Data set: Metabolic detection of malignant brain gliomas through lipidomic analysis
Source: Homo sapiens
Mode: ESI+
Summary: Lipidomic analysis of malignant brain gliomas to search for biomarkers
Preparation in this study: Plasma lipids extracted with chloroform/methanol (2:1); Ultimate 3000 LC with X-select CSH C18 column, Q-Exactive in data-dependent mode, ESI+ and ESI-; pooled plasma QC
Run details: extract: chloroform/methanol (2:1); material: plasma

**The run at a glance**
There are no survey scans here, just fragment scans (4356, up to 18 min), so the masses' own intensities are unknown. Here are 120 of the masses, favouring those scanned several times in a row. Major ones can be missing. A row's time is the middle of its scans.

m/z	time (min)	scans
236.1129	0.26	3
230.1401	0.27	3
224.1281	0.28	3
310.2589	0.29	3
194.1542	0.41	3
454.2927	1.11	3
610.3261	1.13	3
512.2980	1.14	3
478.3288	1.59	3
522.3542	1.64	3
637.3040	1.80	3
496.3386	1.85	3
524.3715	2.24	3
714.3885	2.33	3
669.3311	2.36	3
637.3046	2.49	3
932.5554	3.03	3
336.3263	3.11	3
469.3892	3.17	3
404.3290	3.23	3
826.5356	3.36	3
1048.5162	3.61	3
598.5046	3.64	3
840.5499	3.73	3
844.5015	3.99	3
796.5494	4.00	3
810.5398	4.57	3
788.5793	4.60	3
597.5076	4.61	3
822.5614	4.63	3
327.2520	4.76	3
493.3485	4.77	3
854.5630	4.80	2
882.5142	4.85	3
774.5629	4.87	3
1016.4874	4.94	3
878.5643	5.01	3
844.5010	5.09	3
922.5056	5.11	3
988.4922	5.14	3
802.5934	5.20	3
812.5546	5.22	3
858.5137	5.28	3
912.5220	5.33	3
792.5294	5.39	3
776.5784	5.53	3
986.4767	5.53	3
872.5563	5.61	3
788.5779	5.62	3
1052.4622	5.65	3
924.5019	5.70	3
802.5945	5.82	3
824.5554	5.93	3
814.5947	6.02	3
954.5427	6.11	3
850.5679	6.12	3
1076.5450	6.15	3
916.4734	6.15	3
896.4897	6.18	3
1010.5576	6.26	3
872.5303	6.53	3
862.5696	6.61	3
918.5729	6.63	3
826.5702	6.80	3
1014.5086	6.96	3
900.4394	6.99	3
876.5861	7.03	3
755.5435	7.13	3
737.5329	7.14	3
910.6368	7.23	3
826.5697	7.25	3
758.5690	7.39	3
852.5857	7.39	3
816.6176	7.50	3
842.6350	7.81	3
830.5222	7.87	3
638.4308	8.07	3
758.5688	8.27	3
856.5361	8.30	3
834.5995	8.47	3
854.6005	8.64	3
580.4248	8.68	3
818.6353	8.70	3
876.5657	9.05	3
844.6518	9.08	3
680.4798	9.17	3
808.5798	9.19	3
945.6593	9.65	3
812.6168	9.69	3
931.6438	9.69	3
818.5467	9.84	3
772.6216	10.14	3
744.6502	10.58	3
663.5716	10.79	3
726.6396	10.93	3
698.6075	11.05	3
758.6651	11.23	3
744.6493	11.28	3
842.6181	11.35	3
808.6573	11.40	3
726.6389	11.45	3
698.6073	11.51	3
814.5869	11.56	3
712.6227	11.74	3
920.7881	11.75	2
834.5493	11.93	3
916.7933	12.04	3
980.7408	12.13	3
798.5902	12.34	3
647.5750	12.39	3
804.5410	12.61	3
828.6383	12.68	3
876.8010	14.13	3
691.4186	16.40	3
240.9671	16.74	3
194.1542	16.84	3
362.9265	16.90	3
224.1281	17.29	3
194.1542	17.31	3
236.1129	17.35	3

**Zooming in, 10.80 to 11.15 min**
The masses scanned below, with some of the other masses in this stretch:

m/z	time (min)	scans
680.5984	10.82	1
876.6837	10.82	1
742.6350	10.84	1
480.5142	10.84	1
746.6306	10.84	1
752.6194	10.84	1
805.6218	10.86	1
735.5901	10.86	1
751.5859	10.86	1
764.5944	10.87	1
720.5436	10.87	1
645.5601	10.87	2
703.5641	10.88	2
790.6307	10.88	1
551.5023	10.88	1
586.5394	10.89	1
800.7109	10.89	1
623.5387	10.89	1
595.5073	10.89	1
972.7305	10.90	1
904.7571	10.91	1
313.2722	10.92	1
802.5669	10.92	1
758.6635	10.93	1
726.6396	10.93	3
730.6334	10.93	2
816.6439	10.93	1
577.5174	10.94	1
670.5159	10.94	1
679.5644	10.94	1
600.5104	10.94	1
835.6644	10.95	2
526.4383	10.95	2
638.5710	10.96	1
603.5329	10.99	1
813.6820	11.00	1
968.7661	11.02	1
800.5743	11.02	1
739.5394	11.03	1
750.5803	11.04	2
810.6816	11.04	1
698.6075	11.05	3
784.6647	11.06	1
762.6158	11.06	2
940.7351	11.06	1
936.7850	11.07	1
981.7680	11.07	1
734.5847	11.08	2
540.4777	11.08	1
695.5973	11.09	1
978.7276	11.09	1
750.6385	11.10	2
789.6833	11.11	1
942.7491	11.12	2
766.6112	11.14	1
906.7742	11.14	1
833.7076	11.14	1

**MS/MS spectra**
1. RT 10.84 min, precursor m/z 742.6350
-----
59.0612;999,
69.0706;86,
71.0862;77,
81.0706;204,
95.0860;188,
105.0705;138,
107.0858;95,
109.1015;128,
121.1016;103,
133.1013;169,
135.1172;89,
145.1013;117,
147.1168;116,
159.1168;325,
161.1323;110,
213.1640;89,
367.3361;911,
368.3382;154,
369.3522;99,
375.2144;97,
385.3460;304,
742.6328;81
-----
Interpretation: By mass alone: 145.1013 C11H13+, 135.1172 C10H15+, 133.1013 C10H13+, 121.1016 C9H13+, 109.1015 C8H13+, 107.0858 C8H11+, 105.0705 C8H9+, 95.0860 C7H11+, 81.0706 C6H9+, 71.0862 C5H11+, 69.0706 C5H9+, 59.0612 C2H7N2+.

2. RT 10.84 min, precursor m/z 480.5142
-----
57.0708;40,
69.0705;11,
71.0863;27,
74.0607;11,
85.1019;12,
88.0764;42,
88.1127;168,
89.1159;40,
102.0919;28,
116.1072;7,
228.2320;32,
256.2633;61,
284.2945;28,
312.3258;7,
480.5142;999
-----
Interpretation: Best ion formula, uncertain: C32H66NO+. This scan alone may not settle the call. (p = 0.63).
Peak formulas, by exact mass:
- 480.5142 = C32H66NO+ (precursor)
- 312.3258 = C20H42NO+ loss of C12H24
- 284.2945 = C18H38NO+ loss of C14H28
- 256.2633 = C16H34NO+
- 228.2320 = C14H30NO+
- 116.1072 = C6H14NO+
- 102.0919 = C5H12NO+
- 88.1127 = C5H14N+
- 88.0764 = C4H10NO+
- 85.1019 = C6H13+
- 74.0607 = C3H8NO+
- 71.0863 = C5H11+
- 69.0705 = C5H9+
- 57.0708 = C4H9+
Possible structures for C32H65NO [M+H]+ (probability):
- CCCCCCCCCCCCCCCCCCCCCCCCCCC(=O)NCCCCC (in silico): 6%
- N-hexadecylhexadecanamide, CCCCCCCCCCCCCCCCNC(=O)CCCCCCCCCCCCCCC: 5%
- N-tetradecyloctadecanamide, CCCCCCCCCCCCCCCCCC(=O)NCCCCCCCCCCCCCC: 4%
- something else: 85%

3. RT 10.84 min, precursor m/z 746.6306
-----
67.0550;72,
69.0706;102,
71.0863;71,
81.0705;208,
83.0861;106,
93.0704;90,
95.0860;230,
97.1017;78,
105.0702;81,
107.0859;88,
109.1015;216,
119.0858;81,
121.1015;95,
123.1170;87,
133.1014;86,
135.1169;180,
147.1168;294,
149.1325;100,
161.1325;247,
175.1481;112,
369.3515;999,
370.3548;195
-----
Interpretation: Candidate ion formulas, none certain: C46H84NO6+, score 0.60. The first would be C46H80O6 as [M+NH4]+. If C46H84NO6+: assigned product ions: 369.3515 C27H45+, 175.1481 C13H19+, 161.1325 C12H17+, 149.1325 C11H17+, 147.1168 C11H15+, 135.1169 C10H15+, 133.1014 C10H13+, 123.1170 C9H15+, 121.1015 C9H13+, 119.0858 C9H11+, 109.1015 C8H13+, 107.0859 C8H11+, 105.0702 C8H9+, 97.1017 C7H13+, 95.0860 C7H11+, 93.0704 C7H9+, 83.0861 C6H11+, 81.0705 C6H9+, 71.0863 C5H11+, 69.0706 C5H9+, 67.0550 C5H7+.

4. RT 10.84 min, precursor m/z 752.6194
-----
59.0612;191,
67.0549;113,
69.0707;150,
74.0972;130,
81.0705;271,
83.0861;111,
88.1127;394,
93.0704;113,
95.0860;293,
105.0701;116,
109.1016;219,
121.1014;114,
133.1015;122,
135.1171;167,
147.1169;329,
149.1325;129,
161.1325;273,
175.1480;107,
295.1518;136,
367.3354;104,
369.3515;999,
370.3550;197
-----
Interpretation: Best ion formula, uncertain: C46H83NNaO5+. This ion alone may not settle the call. (p = 0.69).
Peak formulas, by exact mass:
- 295.1518 = C14H24NaO5+
- 175.1480 = C13H19+
- 161.1325 = C12H17+
- 149.1325 = C11H17+
- 147.1169 = C11H15+
- 135.1171 = C10H15+
- 133.1015 = C10H13+
- 121.1014 = C9H13+
- 109.1016 = C8H13+
- 105.0701 = C8H9+
- 95.0860 = C7H11+
- 93.0704 = C7H9+
- 88.1127 = C5H14N+
- 83.0861 = C6H11+
- 81.0705 = C6H9+
- 74.0972 = C4H12N+
- 69.0707 = C5H9+
- 67.0549 = C5H7+

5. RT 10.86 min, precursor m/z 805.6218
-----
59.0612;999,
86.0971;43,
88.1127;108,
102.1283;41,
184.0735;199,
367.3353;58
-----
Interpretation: By mass alone: 88.1127 C5H14N+, 59.0612 C2H7N2+.

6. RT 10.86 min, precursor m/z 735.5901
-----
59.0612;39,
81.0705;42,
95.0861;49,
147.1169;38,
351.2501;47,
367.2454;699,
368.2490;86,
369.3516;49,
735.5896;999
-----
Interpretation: Ion C46H80NaO5+, likely [M+Na]+ of C46H80O5; structure open. This ion alone may not settle the call. (p = 0.75).
Peak formulas, by exact mass:
- 735.5896 = C46H80NaO5+ (precursor)
- 351.2501 = C19H36NaO4+
- 147.1169 = C11H15+
- 95.0861 = C7H11+
- 81.0705 = C6H9+

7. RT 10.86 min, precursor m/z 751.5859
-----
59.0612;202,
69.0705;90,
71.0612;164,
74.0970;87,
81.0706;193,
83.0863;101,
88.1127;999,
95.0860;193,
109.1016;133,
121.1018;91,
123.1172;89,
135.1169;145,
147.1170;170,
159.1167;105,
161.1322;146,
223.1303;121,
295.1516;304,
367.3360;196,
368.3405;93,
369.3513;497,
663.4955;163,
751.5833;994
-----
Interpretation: By mass alone: 147.1170 C11H15+, 123.1172 C9H15+, 121.1018 C9H13+, 109.1016 C8H13+, 95.0860 C7H11+, 88.1127 C5H14N+, 83.0863 C6H11+, 81.0706 C6H9+, 74.0970 C4H12N+, 71.0612 C3H7N2+, 69.0705 C5H9+, 59.0612 C2H7N2+.

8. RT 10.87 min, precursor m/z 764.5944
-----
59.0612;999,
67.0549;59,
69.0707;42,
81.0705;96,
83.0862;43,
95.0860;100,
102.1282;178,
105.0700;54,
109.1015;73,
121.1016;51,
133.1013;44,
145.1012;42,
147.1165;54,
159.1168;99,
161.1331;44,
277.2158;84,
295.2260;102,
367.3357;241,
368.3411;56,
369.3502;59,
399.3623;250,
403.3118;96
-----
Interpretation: By mass alone: 121.1016 C9H13+, 109.1015 C8H13+, 105.0700 C8H9+, 102.1282 C6H16N+, 95.0860 C7H11+, 81.0705 C6H9+, 67.0549 C5H7+, 59.0612 C2H7N2+.

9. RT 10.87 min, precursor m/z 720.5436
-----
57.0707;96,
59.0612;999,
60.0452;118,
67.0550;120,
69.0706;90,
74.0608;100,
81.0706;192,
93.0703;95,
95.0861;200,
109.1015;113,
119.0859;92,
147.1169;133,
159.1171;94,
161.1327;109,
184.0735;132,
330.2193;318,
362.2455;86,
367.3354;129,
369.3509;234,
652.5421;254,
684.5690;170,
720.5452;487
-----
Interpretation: Best ion formula, uncertain: C40H75NNaO8+. This ion alone may not settle the call. (p = 0.65).
Peak formulas, by exact mass:
- 720.5452 = C40H75NNaO8+ (precursor)
- 161.1327 = C12H17+
- 159.1171 = C12H15+
- 147.1169 = C11H15+
- 119.0859 = C9H11+
- 109.1015 = C8H13+
- 95.0861 = C7H11+
- 93.0703 = C7H9+
- 81.0706 = C6H9+
- 74.0608 = C3H8NO+
- 69.0706 = C5H9+
- 67.0550 = C5H7+
- 60.0452 = C2H6NO+
- 57.0707 = C4H9+

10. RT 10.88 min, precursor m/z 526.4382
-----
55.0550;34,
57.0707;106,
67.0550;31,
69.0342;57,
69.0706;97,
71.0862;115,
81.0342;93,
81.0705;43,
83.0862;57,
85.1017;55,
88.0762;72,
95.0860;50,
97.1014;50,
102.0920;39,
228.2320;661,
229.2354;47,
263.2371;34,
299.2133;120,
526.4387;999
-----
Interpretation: By mass alone: 97.1014 C7H13+, 95.0860 C7H11+, 88.0762 C4H10NO+, 85.1017 C6H13+, 83.0862 C6H11+, 81.0705 C6H9+, 71.0862 C5H11+, 69.0706 C5H9+, 57.0707 C4H9+, 55.0550 C4H7+. Candidate ion formulas, none certain: C31H61NO3P+, score 0.11.

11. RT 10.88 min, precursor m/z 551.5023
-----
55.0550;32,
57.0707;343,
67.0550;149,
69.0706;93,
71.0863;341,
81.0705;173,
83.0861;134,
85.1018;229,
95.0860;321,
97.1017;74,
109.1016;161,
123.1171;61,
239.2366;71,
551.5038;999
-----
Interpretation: The ion is C35H67O4+. (p = 1.00). Likely class: Glycerolipids.
Peak formulas, by exact mass:
- 551.5038 = C35H67O4+ (precursor)
- 239.2366 = C16H31O+
- 123.1171 = C9H15+
- 109.1016 = C8H13+
- 97.1017 = C7H13+
- 95.0860 = C7H11+
- 85.1018 = C6H13+
- 83.0861 = C6H11+
- 81.0705 = C6H9+
- 71.0863 = C5H11+
- 69.0706 = C5H9+
- 67.0550 = C5H7+
- 57.0707 = C4H9+
- 55.0550 = C4H7+

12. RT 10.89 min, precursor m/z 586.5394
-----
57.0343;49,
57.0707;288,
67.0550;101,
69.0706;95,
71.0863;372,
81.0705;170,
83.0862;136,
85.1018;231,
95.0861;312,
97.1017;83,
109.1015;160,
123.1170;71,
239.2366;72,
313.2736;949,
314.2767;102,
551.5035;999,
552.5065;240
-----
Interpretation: Lipid: DG 16:0_16:0 (C35H68O5, [M+NH4]+).
Peak formulas, by exact mass:
- 551.5035 = C35H67O4+ loss of H2O + NH3
- 313.2736 = C19H37O3+
- 239.2366 = C16H31O+
- 123.1170 = C9H15+
- 109.1015 = C8H13+
- 97.1017 = C7H13+
- 95.0861 = C7H11+
- 85.1018 = C6H13+
- 83.0862 = C6H11+
- 81.0705 = C6H9+
- 71.0863 = C5H11+
- 69.0706 = C5H9+
- 67.0550 = C5H7+
- 57.0707 = C4H9+
- 57.0343 = C3H5O+

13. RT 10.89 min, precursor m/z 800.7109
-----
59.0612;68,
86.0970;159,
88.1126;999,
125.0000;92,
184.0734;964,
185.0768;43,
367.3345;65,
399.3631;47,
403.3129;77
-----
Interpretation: By mass alone: 88.1126 C5H14N+, 86.0970 C5H12N+, 59.0612 C2H7N2+.

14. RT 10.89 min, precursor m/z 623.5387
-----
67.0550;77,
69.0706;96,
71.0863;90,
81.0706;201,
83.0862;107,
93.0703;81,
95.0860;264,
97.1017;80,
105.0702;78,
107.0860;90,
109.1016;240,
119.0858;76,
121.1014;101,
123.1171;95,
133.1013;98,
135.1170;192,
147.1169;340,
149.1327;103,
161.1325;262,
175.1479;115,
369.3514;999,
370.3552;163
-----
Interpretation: A weak lead: CE 15:2;O, C42H70O3, [M+H]+. (p = 0.53).
Peak formulas, by exact mass:
- 369.3514 = C27H45+
- 175.1479 = C13H19+
- 161.1325 = C12H17+
- 149.1327 = C11H17+
- 147.1169 = C11H15+
- 135.1170 = C10H15+
- 133.1013 = C10H13+
- 123.1171 = C9H15+
- 121.1014 = C9H13+
- 119.0858 = C9H11+
- 109.1016 = C8H13+
- 107.0860 = C8H11+
- 105.0702 = C8H9+
- 97.1017 = C7H13+
- 95.0860 = C7H11+
- 93.0703 = C7H9+
- 83.0862 = C6H11+
- 81.0706 = C6H9+
- 71.0863 = C5H11+
- 69.0706 = C5H9+
- 67.0550 = C5H7+

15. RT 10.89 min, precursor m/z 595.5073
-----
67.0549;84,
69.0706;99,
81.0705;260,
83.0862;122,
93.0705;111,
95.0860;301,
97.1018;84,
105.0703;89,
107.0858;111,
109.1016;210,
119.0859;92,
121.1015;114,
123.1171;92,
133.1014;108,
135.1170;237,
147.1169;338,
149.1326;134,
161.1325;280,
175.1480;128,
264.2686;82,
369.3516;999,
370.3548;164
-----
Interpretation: Candidate ion formulas, none certain: C40H67O3+, score 0.57. The first would be C40H66O3 as [M+H]+. If C40H67O3+: assigned product ions: 369.3516 C27H45+, 175.1480 C13H19+, 161.1325 C12H17+, 149.1326 C11H17+, 147.1169 C11H15+, 135.1170 C10H15+, 133.1014 C10H13+, 123.1171 C9H15+, 121.1015 C9H13+, 119.0859 C9H11+, 109.1016 C8H13+, 107.0858 C8H11+, 105.0703 C8H9+, 97.1018 C7H13+, 95.0860 C7H11+, 93.0705 C7H9+, 83.0862 C6H11+, 81.0705 C6H9+, 69.0706 C5H9+, 67.0549 C5H7+.

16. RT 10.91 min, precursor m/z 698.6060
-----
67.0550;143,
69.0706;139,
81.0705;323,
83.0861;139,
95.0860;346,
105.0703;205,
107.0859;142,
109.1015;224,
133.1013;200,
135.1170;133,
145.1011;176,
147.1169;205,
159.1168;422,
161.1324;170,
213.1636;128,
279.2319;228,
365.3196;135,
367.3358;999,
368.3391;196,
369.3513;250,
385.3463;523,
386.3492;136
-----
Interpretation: Ion C45H80NO4+, likely [M+NH4]+ of C45H76O4; structure open. (p = 0.80). Likely class: Steroids and steroid derivatives.
Peak formulas, by exact mass:
- 385.3463 = C27H45O+
- 369.3513 = C27H45+
- 367.3358 = C27H43+
- 365.3196 = C27H41+
- 279.2319 = C18H31O2+
- 213.1636 = C16H21+
- 161.1324 = C12H17+
- 159.1168 = C12H15+
- 147.1169 = C11H15+
- 145.1011 = C11H13+
- 135.1170 = C10H15+
- 133.1013 = C10H13+
- 109.1015 = C8H13+
- 107.0859 = C8H11+
- 105.0703 = C8H9+
- 95.0860 = C7H11+
- 83.0861 = C6H11+
- 81.0705 = C6H9+
- 69.0706 = C5H9+
- 67.0550 = C5H7+

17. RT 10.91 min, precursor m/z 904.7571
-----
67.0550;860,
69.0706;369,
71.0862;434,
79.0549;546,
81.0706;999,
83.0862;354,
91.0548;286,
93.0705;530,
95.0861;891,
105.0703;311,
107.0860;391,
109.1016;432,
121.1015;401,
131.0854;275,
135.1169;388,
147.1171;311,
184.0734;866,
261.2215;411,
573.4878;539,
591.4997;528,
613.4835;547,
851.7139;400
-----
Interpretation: By mass alone: 147.1171 C11H15+, 135.1169 C10H15+, 121.1015 C9H13+, 109.1016 C8H13+, 107.0860 C8H11+, 105.0703 C8H9+, 95.0861 C7H11+, 93.0705 C7H9+, 91.0548 C7H7+, 83.0862 C6H11+, 81.0706 C6H9+, 79.0549 C6H7+, 71.0862 C5H11+, 69.0706 C5H9+, 67.0550 C5H7+.

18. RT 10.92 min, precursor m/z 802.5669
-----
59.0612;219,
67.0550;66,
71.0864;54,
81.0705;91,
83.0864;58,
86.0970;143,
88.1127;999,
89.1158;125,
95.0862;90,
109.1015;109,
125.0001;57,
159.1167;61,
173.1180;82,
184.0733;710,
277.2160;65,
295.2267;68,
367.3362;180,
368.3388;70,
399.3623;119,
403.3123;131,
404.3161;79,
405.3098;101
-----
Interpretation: A weak lead: PE O-40:5, C45H82NO7P, [M+Na]+. This ion alone may not settle the call. (p = 0.61).
Peak formulas, by exact mass:
- 173.1180 = C9H17O3+
- 159.1167 = C12H15+
- 109.1015 = C8H13+
- 95.0862 = C7H11+
- 88.1127 = C5H14N+
- 86.0970 = C5H12N+
- 83.0864 = C6H11+
- 81.0705 = C6H9+
- 71.0864 = C5H11+
- 67.0550 = C5H7+

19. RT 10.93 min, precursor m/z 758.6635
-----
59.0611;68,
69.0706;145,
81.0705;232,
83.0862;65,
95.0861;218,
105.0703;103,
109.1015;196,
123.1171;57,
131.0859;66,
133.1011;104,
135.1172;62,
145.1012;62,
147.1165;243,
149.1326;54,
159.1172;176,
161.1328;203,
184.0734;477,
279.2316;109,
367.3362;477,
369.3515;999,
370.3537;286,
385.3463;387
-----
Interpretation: By mass alone: 161.1328 C12H17+, 159.1172 C12H15+, 149.1326 C11H17+, 135.1172 C10H15+, 131.0859 C10H11+, 123.1171 C9H15+, 109.1015 C8H13+, 105.0703 C8H9+, 95.0861 C7H11+, 83.0862 C6H11+, 81.0705 C6H9+, 69.0706 C5H9+, 59.0611 C2H7N2+.

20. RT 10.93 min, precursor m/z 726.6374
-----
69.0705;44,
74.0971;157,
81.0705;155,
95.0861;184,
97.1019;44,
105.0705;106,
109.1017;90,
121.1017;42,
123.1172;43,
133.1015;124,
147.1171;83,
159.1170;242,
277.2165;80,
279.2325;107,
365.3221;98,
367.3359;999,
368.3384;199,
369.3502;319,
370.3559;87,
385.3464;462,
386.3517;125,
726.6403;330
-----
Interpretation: A weak lead: CE 20:2;O2, C47H80O4, [M+NH4]+. (p = 0.66).
Peak formulas, by exact mass:
- 726.6403 = C47H84NO4+ (precursor)
- 385.3464 = C27H45O+
- 369.3502 = C27H45+
- 367.3359 = C27H43+
- 365.3221 = C27H41+
- 279.2325 = C18H31O2+
- 277.2165 = C18H29O2+
- 159.1170 = C12H15+
- 147.1171 = C11H15+
- 133.1015 = C10H13+
- 123.1172 = C9H15+
- 121.1017 = C9H13+
- 109.1017 = C8H13+
- 105.0705 = C8H9+
- 97.1019 = C7H13+
- 95.0861 = C7H11+
- 81.0705 = C6H9+
- 69.0705 = C5H9+

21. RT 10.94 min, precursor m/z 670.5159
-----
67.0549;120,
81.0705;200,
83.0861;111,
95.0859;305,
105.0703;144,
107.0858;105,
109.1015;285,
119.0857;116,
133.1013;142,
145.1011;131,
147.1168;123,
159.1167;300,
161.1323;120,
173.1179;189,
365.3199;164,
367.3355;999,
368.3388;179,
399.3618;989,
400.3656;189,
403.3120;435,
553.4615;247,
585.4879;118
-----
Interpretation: By mass alone: 133.1013 C10H13+, 119.0857 C9H11+, 109.1015 C8H13+, 107.0858 C8H11+, 105.0703 C8H9+, 95.0859 C7H11+, 83.0861 C6H11+, 81.0705 C6H9+, 67.0549 C5H7+.

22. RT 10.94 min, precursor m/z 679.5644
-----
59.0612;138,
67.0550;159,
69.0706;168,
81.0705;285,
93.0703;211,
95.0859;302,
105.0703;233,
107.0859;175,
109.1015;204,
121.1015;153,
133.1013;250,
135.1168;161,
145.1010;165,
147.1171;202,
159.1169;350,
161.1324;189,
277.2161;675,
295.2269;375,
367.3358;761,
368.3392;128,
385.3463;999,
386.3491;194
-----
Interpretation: Best ion formula, uncertain: C45H75O4+. (p = 0.74). Likely class: Steroids and steroid derivatives.
Peak formulas, by exact mass:
- 385.3463 = C27H45O+
- 367.3358 = C27H43+
- 295.2269 = C18H31O3+
- 277.2161 = C18H29O2+
- 161.1324 = C12H17+
- 159.1169 = C12H15+
- 147.1171 = C11H15+
- 145.1010 = C11H13+
- 135.1168 = C10H15+
- 133.1013 = C10H13+
- 121.1015 = C9H13+
- 109.1015 = C8H13+
- 107.0859 = C8H11+
- 105.0703 = C8H9+
- 95.0859 = C7H11+
- 93.0703 = C7H9+
- 81.0705 = C6H9+
- 69.0706 = C5H9+
- 67.0550 = C5H7+

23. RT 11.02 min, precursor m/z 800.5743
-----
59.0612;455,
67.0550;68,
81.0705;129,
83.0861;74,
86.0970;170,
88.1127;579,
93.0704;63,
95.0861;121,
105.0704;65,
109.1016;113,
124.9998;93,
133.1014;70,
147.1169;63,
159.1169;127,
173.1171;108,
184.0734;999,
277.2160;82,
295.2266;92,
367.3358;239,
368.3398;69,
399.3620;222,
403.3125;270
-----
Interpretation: Best ion formula, uncertain: C42H84NNaO9P+. This ion alone may not settle the call. (p = 0.51).
Peak formulas, by exact mass:
- 173.1171 = C9H17O3+
- 159.1169 = C12H15+
- 147.1169 = C11H15+
- 133.1014 = C10H13+
- 109.1016 = C8H13+
- 105.0704 = C8H9+
- 95.0861 = C7H11+
- 93.0704 = C7H9+
- 88.1127 = C5H14N+
- 86.0970 = C5H12N+
- 83.0861 = C6H11+
- 81.0705 = C6H9+
- 67.0550 = C5H7+

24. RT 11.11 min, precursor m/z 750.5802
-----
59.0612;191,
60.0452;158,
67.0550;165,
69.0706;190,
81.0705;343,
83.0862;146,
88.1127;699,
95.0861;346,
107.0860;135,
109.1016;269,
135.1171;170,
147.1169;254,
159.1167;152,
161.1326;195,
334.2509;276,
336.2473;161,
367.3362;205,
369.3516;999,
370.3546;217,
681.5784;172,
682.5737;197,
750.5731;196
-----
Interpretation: By mass alone: 135.1171 C10H15+, 109.1016 C8H13+, 107.0860 C8H11+, 95.0861 C7H11+, 88.1127 C5H14N+, 83.0862 C6H11+, 81.0705 C6H9+, 69.0706 C5H9+, 67.0550 C5H7+, 60.0452 C2H6NO+, 59.0612 C2H7N2+.

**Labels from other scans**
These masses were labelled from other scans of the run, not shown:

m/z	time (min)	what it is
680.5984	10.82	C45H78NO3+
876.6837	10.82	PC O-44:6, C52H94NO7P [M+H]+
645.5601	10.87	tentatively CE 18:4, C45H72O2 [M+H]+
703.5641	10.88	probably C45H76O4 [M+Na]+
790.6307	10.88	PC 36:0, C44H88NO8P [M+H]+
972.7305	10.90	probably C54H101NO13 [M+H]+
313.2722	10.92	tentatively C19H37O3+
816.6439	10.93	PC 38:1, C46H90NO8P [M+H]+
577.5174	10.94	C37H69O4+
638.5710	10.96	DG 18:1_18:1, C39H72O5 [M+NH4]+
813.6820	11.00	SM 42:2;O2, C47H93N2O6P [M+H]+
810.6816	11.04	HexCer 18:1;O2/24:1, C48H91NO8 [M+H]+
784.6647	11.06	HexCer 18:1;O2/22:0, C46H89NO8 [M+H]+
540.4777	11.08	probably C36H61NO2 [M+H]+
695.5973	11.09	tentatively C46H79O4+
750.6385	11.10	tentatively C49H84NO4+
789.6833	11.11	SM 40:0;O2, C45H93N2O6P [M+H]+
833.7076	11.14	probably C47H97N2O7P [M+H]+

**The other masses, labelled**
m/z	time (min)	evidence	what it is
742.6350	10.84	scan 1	unassigned
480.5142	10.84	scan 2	tentatively C32H66NO+
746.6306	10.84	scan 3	unassigned
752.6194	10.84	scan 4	tentatively C46H83NNaO5+
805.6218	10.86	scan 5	unassigned
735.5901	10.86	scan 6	probably C46H80O5 [M+Na]+
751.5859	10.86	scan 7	unassigned
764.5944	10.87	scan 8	unassigned
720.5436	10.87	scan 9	tentatively C40H75NNaO8+
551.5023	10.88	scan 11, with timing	probably [M+H-H2O]+ of the molecule that gives 586.5394 (DG 16:0_16:0)
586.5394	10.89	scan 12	DG 16:0_16:0, C35H68O5 [M+NH4]+
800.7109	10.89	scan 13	unassigned
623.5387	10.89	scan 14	tentatively CE 15:2;O, C42H70O3 [M+H]+
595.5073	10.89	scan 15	unassigned
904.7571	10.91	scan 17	unassigned
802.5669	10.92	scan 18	tentatively PE O-40:5, C45H82NO7P [M+Na]+
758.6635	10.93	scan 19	unassigned
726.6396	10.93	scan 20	tentatively CE 20:2;O2, C47H80O4 [M+NH4]+
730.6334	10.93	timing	probably [M+NH4]+ of the molecule that gives 735.5901 (C46H80O5)
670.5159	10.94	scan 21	unassigned
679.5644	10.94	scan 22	tentatively C45H75O4+
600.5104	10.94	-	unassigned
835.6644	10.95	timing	probably [M+Na]+ of the molecule that gives 813.6820 (SM 42:2;O2)
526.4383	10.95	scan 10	unassigned
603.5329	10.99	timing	probably [M+H-H2O]+ of the molecule that gives 638.5710 (DG 18:1_18:1)
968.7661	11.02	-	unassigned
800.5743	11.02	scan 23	tentatively C42H84NNaO9P+
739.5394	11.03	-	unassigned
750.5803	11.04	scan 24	unassigned
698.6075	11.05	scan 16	probably C45H76O4 [M+NH4]+
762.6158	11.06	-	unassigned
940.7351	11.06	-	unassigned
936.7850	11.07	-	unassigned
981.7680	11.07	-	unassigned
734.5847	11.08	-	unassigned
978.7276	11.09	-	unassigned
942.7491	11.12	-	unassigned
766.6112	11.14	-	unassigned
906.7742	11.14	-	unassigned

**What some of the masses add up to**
- At 10.86 min, 2 masses probably come from one molecule, C46H80O5: 735.5901 [M+Na]+ and 730.6334 [M+NH4]+.
- At 10.89 min, 2 masses probably come from one molecule, DG 16:0_16:0 (C35H68O5): 586.5394 [M+NH4]+ and 551.5023 [M+H-H2O]+.
- At 10.96 min, 2 masses probably come from one molecule, DG 18:1_18:1 (C39H72O5): 638.5710 [M+NH4]+ and 603.5329 [M+H-H2O]+.
- At 11.00 min, 2 masses probably come from one molecule, SM 42:2;O2 (C47H93N2O6P): 813.6820 [M+H]+ and 835.6644 [M+Na]+.